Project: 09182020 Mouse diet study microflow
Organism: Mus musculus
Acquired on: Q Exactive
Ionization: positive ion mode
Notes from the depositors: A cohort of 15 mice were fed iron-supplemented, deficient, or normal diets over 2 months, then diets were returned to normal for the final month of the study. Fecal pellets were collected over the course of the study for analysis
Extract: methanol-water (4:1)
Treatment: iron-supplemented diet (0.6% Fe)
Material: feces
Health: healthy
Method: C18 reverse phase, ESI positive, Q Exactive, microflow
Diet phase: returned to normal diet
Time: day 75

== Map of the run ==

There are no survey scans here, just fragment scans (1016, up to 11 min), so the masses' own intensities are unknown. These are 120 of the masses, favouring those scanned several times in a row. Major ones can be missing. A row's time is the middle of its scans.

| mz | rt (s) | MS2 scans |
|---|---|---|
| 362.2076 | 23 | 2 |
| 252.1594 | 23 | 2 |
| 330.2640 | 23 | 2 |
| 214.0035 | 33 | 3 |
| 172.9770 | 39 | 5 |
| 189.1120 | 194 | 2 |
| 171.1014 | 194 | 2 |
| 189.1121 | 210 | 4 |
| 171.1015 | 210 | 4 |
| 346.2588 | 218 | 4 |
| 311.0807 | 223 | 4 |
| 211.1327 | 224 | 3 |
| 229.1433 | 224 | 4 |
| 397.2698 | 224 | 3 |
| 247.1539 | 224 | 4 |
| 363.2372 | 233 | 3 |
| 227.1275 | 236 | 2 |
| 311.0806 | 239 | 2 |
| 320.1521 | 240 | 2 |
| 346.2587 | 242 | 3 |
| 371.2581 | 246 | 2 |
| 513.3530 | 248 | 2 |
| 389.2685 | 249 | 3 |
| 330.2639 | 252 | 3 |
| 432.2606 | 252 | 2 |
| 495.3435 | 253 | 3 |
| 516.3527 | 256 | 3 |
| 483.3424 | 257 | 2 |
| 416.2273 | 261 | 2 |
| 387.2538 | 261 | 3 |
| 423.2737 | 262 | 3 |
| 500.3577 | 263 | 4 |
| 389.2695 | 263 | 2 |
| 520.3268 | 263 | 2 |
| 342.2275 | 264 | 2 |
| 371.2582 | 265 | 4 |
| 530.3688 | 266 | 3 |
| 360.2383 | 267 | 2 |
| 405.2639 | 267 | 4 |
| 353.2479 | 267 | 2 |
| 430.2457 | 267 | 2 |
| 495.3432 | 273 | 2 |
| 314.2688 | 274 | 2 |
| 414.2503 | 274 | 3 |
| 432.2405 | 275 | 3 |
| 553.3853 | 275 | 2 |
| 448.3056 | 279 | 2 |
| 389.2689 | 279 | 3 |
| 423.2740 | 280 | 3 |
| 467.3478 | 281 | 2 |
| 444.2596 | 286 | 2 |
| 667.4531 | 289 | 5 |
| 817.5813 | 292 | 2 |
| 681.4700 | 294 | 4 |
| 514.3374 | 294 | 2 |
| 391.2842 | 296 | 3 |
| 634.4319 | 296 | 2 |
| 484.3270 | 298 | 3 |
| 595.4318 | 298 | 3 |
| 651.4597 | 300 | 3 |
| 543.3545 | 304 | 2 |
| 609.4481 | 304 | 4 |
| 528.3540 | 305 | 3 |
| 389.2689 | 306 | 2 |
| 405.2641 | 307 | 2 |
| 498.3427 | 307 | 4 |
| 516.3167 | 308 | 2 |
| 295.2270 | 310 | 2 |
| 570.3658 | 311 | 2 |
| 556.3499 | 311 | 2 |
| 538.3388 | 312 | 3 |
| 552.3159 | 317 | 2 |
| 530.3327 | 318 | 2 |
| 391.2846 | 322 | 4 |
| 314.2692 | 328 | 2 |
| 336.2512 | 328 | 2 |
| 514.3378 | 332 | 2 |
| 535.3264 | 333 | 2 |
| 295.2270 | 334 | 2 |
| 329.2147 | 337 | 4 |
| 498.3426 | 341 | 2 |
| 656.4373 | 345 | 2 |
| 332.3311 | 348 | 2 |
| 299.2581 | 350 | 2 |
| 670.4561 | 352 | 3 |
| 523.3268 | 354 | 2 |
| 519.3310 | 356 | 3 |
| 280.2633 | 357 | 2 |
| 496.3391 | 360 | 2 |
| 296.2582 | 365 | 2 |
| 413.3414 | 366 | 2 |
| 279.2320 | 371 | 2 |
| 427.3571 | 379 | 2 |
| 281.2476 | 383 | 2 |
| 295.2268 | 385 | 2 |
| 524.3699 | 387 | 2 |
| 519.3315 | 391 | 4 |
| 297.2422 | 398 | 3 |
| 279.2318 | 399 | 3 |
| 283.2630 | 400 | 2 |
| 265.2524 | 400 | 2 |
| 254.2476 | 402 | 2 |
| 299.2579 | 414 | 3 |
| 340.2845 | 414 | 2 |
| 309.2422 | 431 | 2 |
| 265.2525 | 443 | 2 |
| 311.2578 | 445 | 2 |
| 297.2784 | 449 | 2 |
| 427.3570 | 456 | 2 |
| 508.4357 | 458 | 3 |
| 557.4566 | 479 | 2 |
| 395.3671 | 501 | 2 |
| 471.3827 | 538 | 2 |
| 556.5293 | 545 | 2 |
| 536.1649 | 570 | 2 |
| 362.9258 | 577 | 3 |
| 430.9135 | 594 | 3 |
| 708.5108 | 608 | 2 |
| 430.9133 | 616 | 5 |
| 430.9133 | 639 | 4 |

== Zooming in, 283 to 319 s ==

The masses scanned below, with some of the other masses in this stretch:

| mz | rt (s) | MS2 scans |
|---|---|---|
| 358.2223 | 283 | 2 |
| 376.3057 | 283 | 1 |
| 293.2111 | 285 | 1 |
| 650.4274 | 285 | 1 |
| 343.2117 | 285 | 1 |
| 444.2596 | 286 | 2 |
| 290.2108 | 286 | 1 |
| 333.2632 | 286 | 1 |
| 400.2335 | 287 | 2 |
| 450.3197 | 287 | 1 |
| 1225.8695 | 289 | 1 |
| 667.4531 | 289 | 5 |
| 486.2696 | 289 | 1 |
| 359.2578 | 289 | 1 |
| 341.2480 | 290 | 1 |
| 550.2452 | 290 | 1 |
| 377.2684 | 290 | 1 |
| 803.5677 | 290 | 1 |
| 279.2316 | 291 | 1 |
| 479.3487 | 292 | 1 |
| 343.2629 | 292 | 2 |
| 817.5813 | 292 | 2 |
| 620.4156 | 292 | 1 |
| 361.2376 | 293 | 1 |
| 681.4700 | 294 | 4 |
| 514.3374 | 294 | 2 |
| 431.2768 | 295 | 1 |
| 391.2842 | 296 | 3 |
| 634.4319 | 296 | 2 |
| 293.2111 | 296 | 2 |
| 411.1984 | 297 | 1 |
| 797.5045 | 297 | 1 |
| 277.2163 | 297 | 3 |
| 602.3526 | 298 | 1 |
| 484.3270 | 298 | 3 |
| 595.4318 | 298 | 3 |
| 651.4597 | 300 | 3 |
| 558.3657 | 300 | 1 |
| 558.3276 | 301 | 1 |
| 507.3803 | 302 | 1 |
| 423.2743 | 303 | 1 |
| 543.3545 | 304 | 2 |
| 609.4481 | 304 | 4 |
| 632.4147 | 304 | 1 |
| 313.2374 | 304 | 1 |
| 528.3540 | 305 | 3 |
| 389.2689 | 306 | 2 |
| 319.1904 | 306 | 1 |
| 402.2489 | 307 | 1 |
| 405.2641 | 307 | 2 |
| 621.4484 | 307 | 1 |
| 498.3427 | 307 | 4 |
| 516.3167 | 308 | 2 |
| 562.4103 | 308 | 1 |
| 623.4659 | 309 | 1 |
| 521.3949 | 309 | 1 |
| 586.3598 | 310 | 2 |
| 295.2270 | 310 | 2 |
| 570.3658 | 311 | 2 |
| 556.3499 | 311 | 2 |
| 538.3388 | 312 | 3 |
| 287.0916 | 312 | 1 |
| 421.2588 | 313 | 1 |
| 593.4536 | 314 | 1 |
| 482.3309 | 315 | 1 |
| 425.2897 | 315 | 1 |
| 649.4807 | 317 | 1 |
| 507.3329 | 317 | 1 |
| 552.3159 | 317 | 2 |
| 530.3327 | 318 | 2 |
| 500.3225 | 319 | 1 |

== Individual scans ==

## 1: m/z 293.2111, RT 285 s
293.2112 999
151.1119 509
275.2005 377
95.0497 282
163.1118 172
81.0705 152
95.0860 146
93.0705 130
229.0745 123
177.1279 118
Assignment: Ion formula C18H29O3+; adduct and structure open. Estimated probability 1.00.
Assigned peaks:
  81.0705 C6H9+
  93.0705 C7H9+
  95.0497 C6H7O+
  95.0860 C7H11+
  151.1119 C10H15O+
  163.1118 C11H15O+
  177.1279 C12H17O+
  275.2005 C18H27O2+
  293.2112 C18H29O3+ precursor

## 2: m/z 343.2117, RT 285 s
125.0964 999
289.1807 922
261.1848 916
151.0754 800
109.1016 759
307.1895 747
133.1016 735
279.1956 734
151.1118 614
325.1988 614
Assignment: Ion formula C18H31O6+; adduct and structure open. Estimated probability 0.98.
Assigned peaks:
  109.1016 C8H13+
  125.0964 C8H13O+
  151.0754 C9H11O2+
  151.1118 C10H15O+
  261.1848 C17H25O2+
  279.1956 C17H27O3+
  289.1807 C18H25O3+

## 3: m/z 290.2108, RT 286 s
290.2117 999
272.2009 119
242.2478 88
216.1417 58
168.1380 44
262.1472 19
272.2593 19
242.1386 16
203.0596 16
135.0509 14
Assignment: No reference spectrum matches. Formula: undetermined. Neutral losses: H2O to 272.2009.

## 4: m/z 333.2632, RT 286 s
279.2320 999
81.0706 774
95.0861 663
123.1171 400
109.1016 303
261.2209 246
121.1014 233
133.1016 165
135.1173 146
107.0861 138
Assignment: Ion C18H37O5+, likely [M+H]+ of C18H36O5; structure open. Estimated probability 0.96.
Assigned peaks:
  81.0706 C6H9+
  95.0861 C7H11+
  107.0861 C8H11+
  109.1016 C8H13+
  123.1171 C9H15+
  135.1173 C10H15+
  279.2320 C18H31O2+
Structure candidates for C18H36O5 [M+H]+, most likely first:
  CCCCCC(O)C(O)CC(O)CCCCCCCCC(=O)O (in silico) 5%
  9,10,13-trihydroxystearic acid, CCCCCC(O)CCC(O)C(O)CCCCCCCC(=O)O 4%
  9,12,13-trihydroxyoctadecanoic acid, CCCCCC(O)C(O)CCC(O)CCCCCCCC(=O)O (in silico) 3%
  not listed 88%

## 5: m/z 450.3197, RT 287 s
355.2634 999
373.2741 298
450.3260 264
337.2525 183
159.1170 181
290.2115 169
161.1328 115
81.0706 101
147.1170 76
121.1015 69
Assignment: Ion C26H44NO5+, likely [M+NH4]+ of C26H40O5; structure open. Estimated probability 0.84.
Assigned peaks:
  81.0706 C6H9+
  147.1170 C11H15+
  159.1170 C12H15+
  161.1328 C12H17+
  290.2115 C18H28NO2+
  337.2525 C24H33O+
  355.2634 C24H35O2+
  373.2741 C24H37O3+
  450.3260 C26H44NO5+ precursor
Structure candidates for C26H40O5 [M+NH4]+, most likely first:
  CC(=O)OC1CCC2(C)C(CC(=O)C3C2CCC2(C)C(C(C)CCC(=O)O)CCC32)C1 10%
  CC(=O)OC1CCC2(C)C(C1)C(=O)CC1C2CCC2(C)C(C(C)CCC(=O)O)CCC12 (in silico) 4%
  not listed 86%

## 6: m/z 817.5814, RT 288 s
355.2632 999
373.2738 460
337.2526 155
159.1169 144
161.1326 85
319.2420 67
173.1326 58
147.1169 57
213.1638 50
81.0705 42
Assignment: Ion formula C48H81O10+; adduct and structure open. Estimated probability 1.00.
Assigned peaks:
  81.0705 C6H9+
  147.1169 C11H15+
  159.1169 C12H15+
  161.1326 C12H17+
  173.1326 C13H17+
  213.1638 C16H21+
  319.2420 C24H31+
  337.2526 C24H33O+
  355.2632 C24H35O2+
  373.2738 C24H37O3+

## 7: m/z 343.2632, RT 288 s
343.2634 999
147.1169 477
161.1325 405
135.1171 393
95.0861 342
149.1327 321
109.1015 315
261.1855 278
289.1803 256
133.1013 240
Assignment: Ion formula C23H35O2+; adduct and structure open. Estimated probability 0.98.
Assigned peaks:
  95.0861 C7H11+
  109.1015 C8H13+
  135.1171 C10H15+
  147.1169 C11H15+
  149.1327 C11H17+
  161.1325 C12H17+
  261.1855 C17H25O2+
  343.2634 C23H35O2+ precursor
Structure candidates for C23H36O3 [M+H-H2O]+, most likely first:
  CC(CCC(=O)O)C1CCC2C3CC=C4CC(O)CCC4C3CCC12C 10%
  not listed 90%

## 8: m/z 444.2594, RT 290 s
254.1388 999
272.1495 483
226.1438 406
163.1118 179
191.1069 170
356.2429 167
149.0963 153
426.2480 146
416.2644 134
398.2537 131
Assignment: Ion C22H38NO8+, likely [M+H]+ of C22H37NO8; structure open. Estimated probability 0.75.
Assigned peaks:
  149.0963 C10H13O+
  163.1118 C11H15O+
  191.1069 C12H15O2+
  226.1438 C12H20NO3+
  254.1388 C13H20NO4+
  272.1495 C13H22NO5+
  398.2537 C21H36NO6+
  416.2644 C21H38NO7+

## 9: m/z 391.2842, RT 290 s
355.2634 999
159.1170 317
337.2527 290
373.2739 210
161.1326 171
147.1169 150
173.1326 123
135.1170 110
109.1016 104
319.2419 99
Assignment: Ion C24H39O4+, likely [M+H]+ of C24H38O4; structure open. Estimated probability 0.80.
Assigned peaks:
  109.1016 C8H13+
  135.1170 C10H15+
  147.1169 C11H15+
  159.1170 C12H15+
  161.1326 C12H17+
  173.1326 C13H17+
  319.2419 C24H31+
  337.2527 C24H33O+
  355.2634 C24H35O2+
  373.2739 C24H37O3+
Structure candidates for C24H38O4 [M+H]+, most likely first:
  CC(CCC(=O)O)C1CCC2C3CC(=O)C4CC(O)CCC4(C)C3CCC12C 9%
  3beta,7beta-Dihydroxychol-5-en-24-oic Acid, CC(CCC(=O)O)C1CCC2C3C(O)C=C4CC(O)CCC4(C)C3CCC12C 5%
  not listed 86%

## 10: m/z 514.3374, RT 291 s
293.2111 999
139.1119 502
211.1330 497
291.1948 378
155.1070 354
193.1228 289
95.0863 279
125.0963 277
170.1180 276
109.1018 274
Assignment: Ion formula probably C27H48NO8+. Estimated probability 0.69.
Assigned peaks:
  95.0863 C7H11+
  109.1018 C8H13+
  125.0963 C8H13O+
  139.1119 C9H15O+
  155.1070 C9H15O2+
  170.1180 C9H16NO2+
  193.1228 C12H17O2+
  211.1330 C12H19O3+
  293.2111 C18H29O3+

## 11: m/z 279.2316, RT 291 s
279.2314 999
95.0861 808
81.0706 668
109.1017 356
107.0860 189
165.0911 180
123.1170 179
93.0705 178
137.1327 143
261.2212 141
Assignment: Likely the lipid FA 18:3 (C18H30O2, [M+H]+). Estimated probability 0.81.
Assigned peaks:
  81.0706 C6H9+
  93.0705 C7H9+
  95.0861 C7H11+
  107.0860 C8H11+
  109.1017 C8H13+
  123.1170 C9H15+
  137.1327 C10H17+
  165.0911 C10H13O2+
  261.2212 C18H29O+
  279.2314 C18H31O2+ precursor

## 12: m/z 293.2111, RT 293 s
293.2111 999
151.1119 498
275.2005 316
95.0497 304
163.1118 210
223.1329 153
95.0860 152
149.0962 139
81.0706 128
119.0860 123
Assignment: Ion formula C18H29O3+; adduct and structure open. Estimated probability 1.00.
Assigned peaks:
  81.0706 C6H9+
  95.0497 C6H7O+
  95.0860 C7H11+
  119.0860 C9H11+
  149.0962 C10H13O+
  151.1119 C10H15O+
  163.1118 C11H15O+
  223.1329 C13H19O3+
  275.2005 C18H27O2+
  293.2111 C18H29O3+ precursor

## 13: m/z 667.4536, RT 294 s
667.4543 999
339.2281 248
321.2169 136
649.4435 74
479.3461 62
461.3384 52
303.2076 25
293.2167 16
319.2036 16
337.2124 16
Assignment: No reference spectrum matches. Formula: undetermined. Neutral losses: H2O to 649.4435.

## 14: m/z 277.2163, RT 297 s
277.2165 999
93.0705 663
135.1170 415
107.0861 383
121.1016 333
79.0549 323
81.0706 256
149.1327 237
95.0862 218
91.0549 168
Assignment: Ion formula C18H29O2+; adduct and structure open. Estimated probability 1.00.
Assigned peaks:
  79.0549 C6H7+
  81.0706 C6H9+
  91.0549 C7H7+
  93.0705 C7H9+
  95.0862 C7H11+
  107.0861 C8H11+
  135.1170 C10H15+
  149.1327 C11H17+
  277.2165 C18H29O2+ precursor

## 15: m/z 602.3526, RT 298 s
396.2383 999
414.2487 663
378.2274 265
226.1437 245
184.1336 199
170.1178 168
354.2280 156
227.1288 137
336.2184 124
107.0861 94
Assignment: Ion formula probably C30H52NO11+. Estimated probability 0.65.
Assigned peaks:
  107.0861 C8H11+
  170.1178 C9H16NO2+
  184.1336 C10H18NO2+
  226.1437 C12H20NO3+
  227.1288 C12H19O4+
  336.2184 C19H30NO4+
  354.2280 C19H32NO5+
  378.2274 C21H32NO5+
  396.2383 C21H34NO6+
  414.2487 C21H36NO7+

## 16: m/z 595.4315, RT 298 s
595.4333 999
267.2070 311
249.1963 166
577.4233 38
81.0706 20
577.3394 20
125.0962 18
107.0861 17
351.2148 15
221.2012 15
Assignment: Formula only (level 4): C33H58N2O7, [M+H]+.
Assigned peaks:
  81.0706 C6H9+
  107.0861 C8H11+
  125.0962 C8H13O+
  221.2012 C14H25N2+
  249.1963 C15H25N2O+
  267.2070 C15H27N2O2+
  351.2148 C15H31N2O7+
  577.4233 C33H57N2O6+
  595.4333 C33H59N2O7+ precursor

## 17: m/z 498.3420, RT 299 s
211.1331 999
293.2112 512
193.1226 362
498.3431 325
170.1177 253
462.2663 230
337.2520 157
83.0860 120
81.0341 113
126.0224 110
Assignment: Ion formula probably C27H48NO7+. This scan alone may not settle the call. Estimated probability 0.86.
Assigned peaks:
  81.0341 C5H5O+
  83.0860 C6H11+
  170.1177 C9H16NO2+
  193.1226 C12H17O2+
  211.1331 C12H19O3+
  293.2112 C18H29O3+
  498.3431 C27H48NO7+ precursor

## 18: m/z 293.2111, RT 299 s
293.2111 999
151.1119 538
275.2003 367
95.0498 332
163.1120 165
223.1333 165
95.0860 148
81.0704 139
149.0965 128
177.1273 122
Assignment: Ion formula C18H29O3+; adduct and structure open. Estimated probability 1.00.
Assigned peaks:
  81.0704 C6H9+
  95.0498 C6H7O+
  95.0860 C7H11+
  149.0965 C10H13O+
  151.1119 C10H15O+
  163.1120 C11H15O+
  177.1273 C12H17O+
  223.1333 C13H19O3+
  293.2111 C18H29O3+ precursor

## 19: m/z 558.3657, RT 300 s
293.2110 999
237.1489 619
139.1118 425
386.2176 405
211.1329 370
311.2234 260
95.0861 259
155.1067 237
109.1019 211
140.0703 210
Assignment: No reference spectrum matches. Formula: undetermined. Small ions: 155.1067 C9H15O2+, 139.1118 C9H15O+, 109.1019 C8H13+, 95.0861 C7H11+.

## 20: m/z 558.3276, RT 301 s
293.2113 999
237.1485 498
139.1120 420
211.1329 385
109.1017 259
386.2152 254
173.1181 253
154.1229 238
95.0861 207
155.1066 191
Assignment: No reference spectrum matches. Candidate ion formulas, none certain: C28H48NO10+ 0.79. Assuming C28H48NO10+: peaks explained: 293.2113 C18H29O3+, 237.1485 C14H21O3+, 211.1329 C12H19O3+, 173.1181 C9H17O3+, 155.1066 C9H15O2+, 154.1229 C9H16NO+, 139.1120 C9H15O+, 109.1017 C8H13+, 95.0861 C7H11+.

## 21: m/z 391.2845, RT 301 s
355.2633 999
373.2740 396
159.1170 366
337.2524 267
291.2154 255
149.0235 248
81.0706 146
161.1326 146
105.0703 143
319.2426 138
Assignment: Ion C24H39O4+, likely [M+H]+ of C24H38O4; structure open. Estimated probability 0.80.
Assigned peaks:
  81.0706 C6H9+
  105.0703 C8H9+
  149.0235 C8H5O3+
  159.1170 C12H15+
  161.1326 C12H17+
  319.2426 C24H31+
  337.2524 C24H33O+
  355.2633 C24H35O2+
  373.2740 C24H37O3+
Structure candidates for C24H38O4 [M+H]+, most likely first:
  CC(CCC(=O)O)C1CCC2C3CC(=O)C4CC(O)CCC4(C)C3CCC12C 9%
  3beta,7beta-Dihydroxychol-5-en-24-oic Acid, CC(CCC(=O)O)C1CCC2C3C(O)C=C4CC(O)CCC4(C)C3CCC12C 5%
  not listed 86%

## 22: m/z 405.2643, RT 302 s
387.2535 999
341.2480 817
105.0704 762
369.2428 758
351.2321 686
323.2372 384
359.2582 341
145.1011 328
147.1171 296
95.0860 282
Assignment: Ion formula C24H37O5+; adduct and structure open. Estimated probability 1.00. Class: Steroids and steroid derivatives.
Assigned peaks:
  95.0860 C7H11+
  105.0704 C8H9+
  145.1011 C11H13+
  147.1171 C11H15+
  323.2372 C23H31O+
  341.2480 C23H33O2+
  351.2321 C24H31O2+
  359.2582 C23H35O3+
  369.2428 C24H33O3+
  387.2535 C24H35O4+

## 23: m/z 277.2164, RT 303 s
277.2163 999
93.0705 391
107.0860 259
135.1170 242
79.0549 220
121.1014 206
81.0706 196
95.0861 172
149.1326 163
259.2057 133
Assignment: Ion formula C18H29O2+; adduct and structure open. Estimated probability 1.00.
Assigned peaks:
  79.0549 C6H7+
  81.0706 C6H9+
  93.0705 C7H9+
  95.0861 C7H11+
  107.0860 C8H11+
  135.1170 C10H15+
  149.1326 C11H17+
  259.2057 C18H27O+
  277.2163 C18H29O2+ precursor

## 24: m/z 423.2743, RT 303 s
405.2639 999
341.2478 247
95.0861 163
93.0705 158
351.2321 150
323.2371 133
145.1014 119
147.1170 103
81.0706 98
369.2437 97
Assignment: Ion C24H39O6+, likely [M+H]+ of C24H38O6; structure open. Estimated probability 0.94.
Assigned peaks:
  81.0706 C6H9+
  93.0705 C7H9+
  95.0861 C7H11+
  145.1014 C11H13+
  147.1170 C11H15+
  323.2371 C23H31O+
  341.2478 C23H33O2+
  351.2321 C24H31O2+
  369.2437 C24H33O3+
  405.2639 C24H37O5+

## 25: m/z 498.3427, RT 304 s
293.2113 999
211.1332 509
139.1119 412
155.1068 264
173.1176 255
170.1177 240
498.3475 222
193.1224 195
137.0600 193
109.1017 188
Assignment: Ion formula C27H48NO7+; adduct and structure open. Estimated probability 0.91.
Assigned peaks:
  109.1017 C8H13+
  137.0600 C8H9O2+
  139.1119 C9H15O+
  155.1068 C9H15O2+
  170.1177 C9H16NO2+
  173.1176 C9H17O3+
  193.1224 C12H17O2+
  211.1332 C12H19O3+
  293.2113 C18H29O3+
  498.3475 C27H48NO7+ precursor

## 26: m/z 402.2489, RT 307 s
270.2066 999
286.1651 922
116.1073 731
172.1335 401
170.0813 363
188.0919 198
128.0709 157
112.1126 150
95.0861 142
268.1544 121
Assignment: Ion formula probably C20H36NO7+. Estimated probability 0.65.
Assigned peaks:
  95.0861 C7H11+
  112.1126 C7H14N+
  116.1073 C6H14NO+
  128.0709 C6H10NO2+
  170.0813 C8H12NO3+
  172.1335 C9H18NO2+
  188.0919 C8H14NO4+
  268.1544 C14H22NO4+
  270.2066 C15H28NO3+
  286.1651 C14H24NO5+

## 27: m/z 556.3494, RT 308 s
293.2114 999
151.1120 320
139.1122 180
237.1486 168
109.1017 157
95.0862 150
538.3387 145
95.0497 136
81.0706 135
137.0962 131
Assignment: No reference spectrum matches. Candidate ion formulas, none certain: C29H50NO9+ 0.56. If right, neutral C29H49NO9, [M+H]+. Assuming C29H50NO9+: assigned ions: 538.3387 C29H48NO8+, 293.2114 C18H29O3+, 237.1486 C14H21O3+, 151.1120 C10H15O+, 139.1122 C9H15O+, 137.0962 C9H13O+, 109.1017 C8H13+, 95.0862 C7H11+, 95.0497 C6H7O+, 81.0706 C6H9+.

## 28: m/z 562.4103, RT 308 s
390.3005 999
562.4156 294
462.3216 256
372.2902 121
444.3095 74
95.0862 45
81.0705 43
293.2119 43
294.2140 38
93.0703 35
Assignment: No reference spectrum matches. Candidate ion formulas, none certain: C33H56NO6+ 0.83. Assuming C33H56NO6+: assigned ions: 462.3216 C27H44NO5+, 390.3005 C24H40NO3+, 372.2902 C24H38NO2+, 293.2119 C18H29O3+, 95.0862 C7H11+, 81.0705 C6H9+.

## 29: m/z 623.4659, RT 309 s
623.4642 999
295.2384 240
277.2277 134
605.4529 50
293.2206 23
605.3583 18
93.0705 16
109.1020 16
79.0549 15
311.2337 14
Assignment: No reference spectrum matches. Candidate ion formulas, none certain: C32H67N2O7S+ 0.09. Small ions: 109.1020 C8H13+, 93.0705 C7H9+, 79.0549 C6H7+.

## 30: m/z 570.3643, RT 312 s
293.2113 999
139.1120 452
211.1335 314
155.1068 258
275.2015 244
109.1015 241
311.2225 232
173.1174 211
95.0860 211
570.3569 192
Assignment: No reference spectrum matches. Candidate ion formulas, none certain: C30H52NO9+ 0.88. If right, neutral C30H51NO9, [M+H]+. Assuming C30H52NO9+: assigned ions: 311.2225 C18H31O4+, 293.2113 C18H29O3+, 275.2015 C18H27O2+, 211.1335 C12H19O3+, 173.1174 C9H17O3+, 155.1068 C9H15O2+, 139.1120 C9H15O+, 109.1015 C8H13+, 95.0860 C7H11+.

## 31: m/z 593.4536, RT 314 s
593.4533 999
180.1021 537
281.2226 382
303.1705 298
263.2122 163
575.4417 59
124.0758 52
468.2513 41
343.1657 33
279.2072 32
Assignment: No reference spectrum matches. Candidate ion formulas, none certain: C34H61N2O6+ 0.42. Small ions: 124.0758 C7H10NO+.

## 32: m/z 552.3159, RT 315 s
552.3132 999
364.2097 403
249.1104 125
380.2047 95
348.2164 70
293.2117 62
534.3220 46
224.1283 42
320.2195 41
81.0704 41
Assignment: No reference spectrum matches. Formula: undetermined. Small ions: 81.0704 C6H9+.

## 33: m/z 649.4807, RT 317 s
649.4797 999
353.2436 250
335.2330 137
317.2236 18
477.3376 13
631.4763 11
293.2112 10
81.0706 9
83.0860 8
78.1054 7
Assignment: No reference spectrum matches. Candidate ion formulas, none certain: C34H69N2O7S+ 0.16.

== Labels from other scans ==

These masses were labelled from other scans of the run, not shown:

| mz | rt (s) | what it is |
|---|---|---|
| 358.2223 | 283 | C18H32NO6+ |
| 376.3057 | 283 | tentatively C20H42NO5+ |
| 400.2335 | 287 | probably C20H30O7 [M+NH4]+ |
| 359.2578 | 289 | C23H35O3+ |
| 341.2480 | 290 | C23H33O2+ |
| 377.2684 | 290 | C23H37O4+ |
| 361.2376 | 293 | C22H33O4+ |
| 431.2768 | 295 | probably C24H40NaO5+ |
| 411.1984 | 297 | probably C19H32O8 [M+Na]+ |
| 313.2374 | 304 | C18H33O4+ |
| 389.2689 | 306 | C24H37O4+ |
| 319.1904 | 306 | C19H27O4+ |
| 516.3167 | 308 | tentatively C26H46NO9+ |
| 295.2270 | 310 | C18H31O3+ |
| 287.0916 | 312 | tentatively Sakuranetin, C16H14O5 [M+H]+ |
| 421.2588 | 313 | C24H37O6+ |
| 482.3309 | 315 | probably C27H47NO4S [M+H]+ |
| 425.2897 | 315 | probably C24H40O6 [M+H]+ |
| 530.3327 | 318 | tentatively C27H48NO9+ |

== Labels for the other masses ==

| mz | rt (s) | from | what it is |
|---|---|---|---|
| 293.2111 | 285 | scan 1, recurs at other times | C18H29O3+ (perhaps background, or a peak's tail) |
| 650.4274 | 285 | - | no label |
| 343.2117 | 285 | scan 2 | C18H31O6+ |
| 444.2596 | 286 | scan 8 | probably C22H37NO8 [M+H]+ |
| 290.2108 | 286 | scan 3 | no label |
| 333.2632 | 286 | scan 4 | probably C18H36O5 [M+H]+ |
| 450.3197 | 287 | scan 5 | probably C26H40O5 [M+NH4]+ |
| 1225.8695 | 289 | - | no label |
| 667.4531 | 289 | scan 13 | no label |
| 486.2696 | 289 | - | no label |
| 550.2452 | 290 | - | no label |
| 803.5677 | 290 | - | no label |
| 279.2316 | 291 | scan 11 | likely FA 18:3, C18H30O2 [M+H]+ |
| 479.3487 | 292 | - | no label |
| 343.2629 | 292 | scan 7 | C23H35O2+ |
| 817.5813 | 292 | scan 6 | C48H81O10+ |
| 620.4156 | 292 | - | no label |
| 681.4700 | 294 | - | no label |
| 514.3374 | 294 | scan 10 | tentatively C27H48NO8+ |
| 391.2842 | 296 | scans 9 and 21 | probably C24H38O4 [M+H]+ |
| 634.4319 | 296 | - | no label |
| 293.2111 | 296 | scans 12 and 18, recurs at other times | C18H29O3+ (perhaps background, or a peak's tail) |
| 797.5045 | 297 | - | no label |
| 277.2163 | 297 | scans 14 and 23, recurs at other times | C18H29O2+ (perhaps background, or a peak's tail) |
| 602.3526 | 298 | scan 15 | tentatively C30H52NO11+ |
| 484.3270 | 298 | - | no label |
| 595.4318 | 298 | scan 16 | probably C33H58N2O7 [M+H]+ |
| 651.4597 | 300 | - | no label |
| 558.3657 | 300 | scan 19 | no label |
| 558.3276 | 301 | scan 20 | no label |
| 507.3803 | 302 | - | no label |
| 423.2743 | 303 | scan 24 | probably C24H38O6 [M+H]+ |
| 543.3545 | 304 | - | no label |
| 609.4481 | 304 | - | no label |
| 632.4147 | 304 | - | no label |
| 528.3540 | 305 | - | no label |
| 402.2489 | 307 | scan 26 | tentatively C20H36NO7+ |
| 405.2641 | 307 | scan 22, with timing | probably [M+H-H2O]+ of the molecule that gives 423.2743 (C24H38O6) |
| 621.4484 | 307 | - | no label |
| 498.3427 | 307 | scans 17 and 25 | tentatively C27H48NO7+ |
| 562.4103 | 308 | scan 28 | no label |
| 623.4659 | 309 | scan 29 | no label |
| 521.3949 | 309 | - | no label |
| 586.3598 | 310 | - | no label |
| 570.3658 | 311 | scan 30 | no label |
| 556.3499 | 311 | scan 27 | no label |
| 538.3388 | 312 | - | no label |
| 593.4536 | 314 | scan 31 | no label |
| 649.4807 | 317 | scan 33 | no label |
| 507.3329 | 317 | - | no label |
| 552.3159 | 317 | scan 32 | no label |
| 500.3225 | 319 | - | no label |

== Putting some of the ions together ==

- At 303 s, 2 masses probably come from one molecule, C24H38O6: 423.2743 [M+H]+ and 405.2641 [M+H-H2O]+.